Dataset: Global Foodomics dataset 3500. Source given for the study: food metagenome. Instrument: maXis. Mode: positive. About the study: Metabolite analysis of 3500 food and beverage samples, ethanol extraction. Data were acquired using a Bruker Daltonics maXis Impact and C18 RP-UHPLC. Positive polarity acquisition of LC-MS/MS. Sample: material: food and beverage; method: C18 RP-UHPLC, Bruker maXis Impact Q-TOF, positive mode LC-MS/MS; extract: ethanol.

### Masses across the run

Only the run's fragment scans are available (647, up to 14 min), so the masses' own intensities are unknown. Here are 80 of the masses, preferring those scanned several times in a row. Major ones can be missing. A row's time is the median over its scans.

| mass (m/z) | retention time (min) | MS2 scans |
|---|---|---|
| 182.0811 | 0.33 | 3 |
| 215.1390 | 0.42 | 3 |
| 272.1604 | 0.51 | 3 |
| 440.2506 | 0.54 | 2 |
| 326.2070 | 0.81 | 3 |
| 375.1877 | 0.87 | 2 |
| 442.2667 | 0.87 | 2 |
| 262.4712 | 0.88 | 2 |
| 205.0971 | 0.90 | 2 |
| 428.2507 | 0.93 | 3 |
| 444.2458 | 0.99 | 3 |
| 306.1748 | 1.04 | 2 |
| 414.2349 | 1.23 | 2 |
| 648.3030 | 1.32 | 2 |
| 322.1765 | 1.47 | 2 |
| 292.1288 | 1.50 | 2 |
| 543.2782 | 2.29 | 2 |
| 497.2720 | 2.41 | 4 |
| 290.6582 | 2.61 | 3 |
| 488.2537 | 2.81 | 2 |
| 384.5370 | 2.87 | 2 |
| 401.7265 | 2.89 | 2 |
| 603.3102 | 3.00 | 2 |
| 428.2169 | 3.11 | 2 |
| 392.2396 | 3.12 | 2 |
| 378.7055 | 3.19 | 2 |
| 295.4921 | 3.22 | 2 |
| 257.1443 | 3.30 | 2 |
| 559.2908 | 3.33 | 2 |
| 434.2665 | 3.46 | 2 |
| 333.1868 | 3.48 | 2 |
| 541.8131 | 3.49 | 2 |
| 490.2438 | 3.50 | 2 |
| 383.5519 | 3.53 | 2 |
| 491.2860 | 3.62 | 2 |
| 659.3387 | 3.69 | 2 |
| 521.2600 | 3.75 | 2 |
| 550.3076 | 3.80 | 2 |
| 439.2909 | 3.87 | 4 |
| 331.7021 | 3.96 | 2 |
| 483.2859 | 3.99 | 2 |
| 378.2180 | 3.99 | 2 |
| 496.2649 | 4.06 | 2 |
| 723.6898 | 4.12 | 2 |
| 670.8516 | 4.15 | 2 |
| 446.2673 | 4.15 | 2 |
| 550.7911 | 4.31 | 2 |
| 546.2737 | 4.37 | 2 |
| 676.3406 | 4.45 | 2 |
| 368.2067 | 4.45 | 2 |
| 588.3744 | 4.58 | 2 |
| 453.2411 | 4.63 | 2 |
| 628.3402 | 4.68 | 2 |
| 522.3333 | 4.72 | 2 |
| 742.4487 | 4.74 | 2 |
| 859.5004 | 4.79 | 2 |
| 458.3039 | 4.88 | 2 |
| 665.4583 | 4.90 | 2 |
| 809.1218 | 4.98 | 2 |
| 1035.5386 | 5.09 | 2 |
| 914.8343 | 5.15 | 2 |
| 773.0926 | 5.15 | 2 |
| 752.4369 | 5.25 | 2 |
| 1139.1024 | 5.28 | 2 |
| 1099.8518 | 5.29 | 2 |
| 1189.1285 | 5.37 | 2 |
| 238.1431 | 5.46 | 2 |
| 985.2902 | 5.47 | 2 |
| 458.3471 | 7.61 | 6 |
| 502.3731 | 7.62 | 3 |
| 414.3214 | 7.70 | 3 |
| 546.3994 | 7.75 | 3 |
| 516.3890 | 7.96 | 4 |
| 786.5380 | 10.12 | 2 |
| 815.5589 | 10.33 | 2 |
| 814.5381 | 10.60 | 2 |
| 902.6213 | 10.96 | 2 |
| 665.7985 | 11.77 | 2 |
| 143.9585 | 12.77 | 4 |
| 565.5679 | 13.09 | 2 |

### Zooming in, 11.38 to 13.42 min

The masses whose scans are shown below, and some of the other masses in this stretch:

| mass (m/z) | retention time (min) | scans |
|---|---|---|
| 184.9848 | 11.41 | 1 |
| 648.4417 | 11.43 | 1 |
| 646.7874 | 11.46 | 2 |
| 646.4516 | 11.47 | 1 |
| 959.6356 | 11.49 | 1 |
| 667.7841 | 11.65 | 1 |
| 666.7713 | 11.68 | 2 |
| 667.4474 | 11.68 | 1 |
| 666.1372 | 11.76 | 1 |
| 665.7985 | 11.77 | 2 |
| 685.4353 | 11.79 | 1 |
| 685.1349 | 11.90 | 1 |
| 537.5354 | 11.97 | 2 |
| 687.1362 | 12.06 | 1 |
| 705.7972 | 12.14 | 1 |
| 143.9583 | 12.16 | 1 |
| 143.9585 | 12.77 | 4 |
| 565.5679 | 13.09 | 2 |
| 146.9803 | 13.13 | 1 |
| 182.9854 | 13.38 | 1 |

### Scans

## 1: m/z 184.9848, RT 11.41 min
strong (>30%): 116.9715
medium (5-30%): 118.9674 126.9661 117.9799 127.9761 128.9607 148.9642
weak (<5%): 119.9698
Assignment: Reads as inorganic or metal-containing ion.

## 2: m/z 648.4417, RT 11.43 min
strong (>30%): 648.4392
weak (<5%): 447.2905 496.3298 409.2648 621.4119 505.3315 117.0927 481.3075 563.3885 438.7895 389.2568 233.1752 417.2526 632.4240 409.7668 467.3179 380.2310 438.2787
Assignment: Ion formula probably C39H63NNaO3S+. A better scan would help confirm this.
Fragment ions: m/z 380.2310 C23H33NaO3+•; m/z 409.2648 C23H39NO3S+•; m/z 438.2787 C26H41NNaOS+; m/z 481.3075 C29H46NaO2S+ (C10H17NO lost); m/z 505.3315 C31H48NNaOS+•; m/z 632.4240 C39H61NaO3S+•; m/z 648.4392 precursor

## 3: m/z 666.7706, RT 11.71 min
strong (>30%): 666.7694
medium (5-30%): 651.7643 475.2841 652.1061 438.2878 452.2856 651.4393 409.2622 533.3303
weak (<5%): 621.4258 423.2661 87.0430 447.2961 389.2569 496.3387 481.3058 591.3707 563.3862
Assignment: Reads as inorganic or metal-containing ion. A better scan would help confirm this.

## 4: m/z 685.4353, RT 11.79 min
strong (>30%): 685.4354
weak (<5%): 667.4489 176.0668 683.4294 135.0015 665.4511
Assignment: Ion formula probably C42H63NaO4P+. Another ion of the same compound would help confirm this.

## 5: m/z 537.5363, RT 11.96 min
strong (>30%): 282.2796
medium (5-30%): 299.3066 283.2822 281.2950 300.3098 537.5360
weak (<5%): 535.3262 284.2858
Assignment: [M+H]+ of C34H68N2O2; a weak lead is N-[2-(hexadecanoylamino)ethyl]hexadecanamide, CCCCCCCCCCCCCCCC(=O)NCCNC(=O)CCCCCCCCCCCCCCC or something close to it.
Fragment ions: m/z 281.2950 C18H37N2+; m/z 282.2796 C18H36NO+; m/z 299.3066 C18H39N2O+; m/z 537.5360 precursor

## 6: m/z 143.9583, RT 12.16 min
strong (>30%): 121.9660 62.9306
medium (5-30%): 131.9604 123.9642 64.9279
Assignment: Reads as inorganic or metal-containing ion.

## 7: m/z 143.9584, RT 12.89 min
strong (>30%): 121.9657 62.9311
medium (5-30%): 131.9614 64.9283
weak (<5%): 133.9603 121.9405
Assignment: Reads as inorganic or metal-containing ion.

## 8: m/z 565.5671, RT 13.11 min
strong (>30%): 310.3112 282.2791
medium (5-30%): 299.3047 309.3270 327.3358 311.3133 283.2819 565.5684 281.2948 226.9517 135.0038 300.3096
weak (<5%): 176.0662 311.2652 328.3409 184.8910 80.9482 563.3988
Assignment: [M+H]+ of C36H72N2O2; a weak lead is N-[2-(hexadecanoylamino)ethyl]octadecanamide, CCCCCCCCCCCCCCCCCC(=O)NCCNC(=O)CCCCCCCCCCCCCCC or something close to it.
Fragment ions: m/z 281.2948 C18H37N2+; m/z 282.2791 C18H36NO+; m/z 299.3047 C18H39N2O+; m/z 309.3270 C20H41N2+; m/z 310.3112 C20H40NO+; m/z 327.3358 C20H43N2O+; m/z 565.5684 precursor

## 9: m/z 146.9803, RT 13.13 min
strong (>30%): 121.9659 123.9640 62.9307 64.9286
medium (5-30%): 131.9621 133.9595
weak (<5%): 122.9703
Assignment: Reads as inorganic or metal-containing ion.

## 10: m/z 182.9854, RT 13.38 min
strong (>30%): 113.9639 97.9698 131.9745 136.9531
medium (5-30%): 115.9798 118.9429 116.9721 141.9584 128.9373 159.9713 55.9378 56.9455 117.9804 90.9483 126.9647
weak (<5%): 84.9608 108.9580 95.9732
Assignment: Reads as inorganic or metal-containing ion.

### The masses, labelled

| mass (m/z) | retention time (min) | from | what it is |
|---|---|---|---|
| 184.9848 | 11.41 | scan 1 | probably an inorganic or metal-containing ion |
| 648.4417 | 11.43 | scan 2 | tentatively C39H63NNaO3S+ |
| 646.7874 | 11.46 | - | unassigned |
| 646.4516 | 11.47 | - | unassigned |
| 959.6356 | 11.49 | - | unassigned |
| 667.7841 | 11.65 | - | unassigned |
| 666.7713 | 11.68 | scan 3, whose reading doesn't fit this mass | unassigned |
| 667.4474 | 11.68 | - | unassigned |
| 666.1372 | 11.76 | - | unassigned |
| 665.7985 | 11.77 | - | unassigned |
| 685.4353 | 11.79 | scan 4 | tentatively C42H63NaO4P+ |
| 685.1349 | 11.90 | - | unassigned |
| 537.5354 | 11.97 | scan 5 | tentatively N-[2-(hexadecanoylamino)ethyl]hexadecanamide or an isomer, C34H68N2O2 [M+H]+, usually a lab contaminant |
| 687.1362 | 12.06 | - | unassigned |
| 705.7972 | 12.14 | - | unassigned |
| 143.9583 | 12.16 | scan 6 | probably an inorganic or metal-containing ion |
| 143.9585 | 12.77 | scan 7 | probably an inorganic or metal-containing ion |
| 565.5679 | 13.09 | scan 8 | tentatively N-[2-(hexadecanoylamino)ethyl]octadecanamide or an isomer, C36H72N2O2 [M+H]+, usually a lab contaminant |
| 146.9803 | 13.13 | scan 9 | probably an inorganic or metal-containing ion |
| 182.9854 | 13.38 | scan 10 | probably an inorganic or metal-containing ion |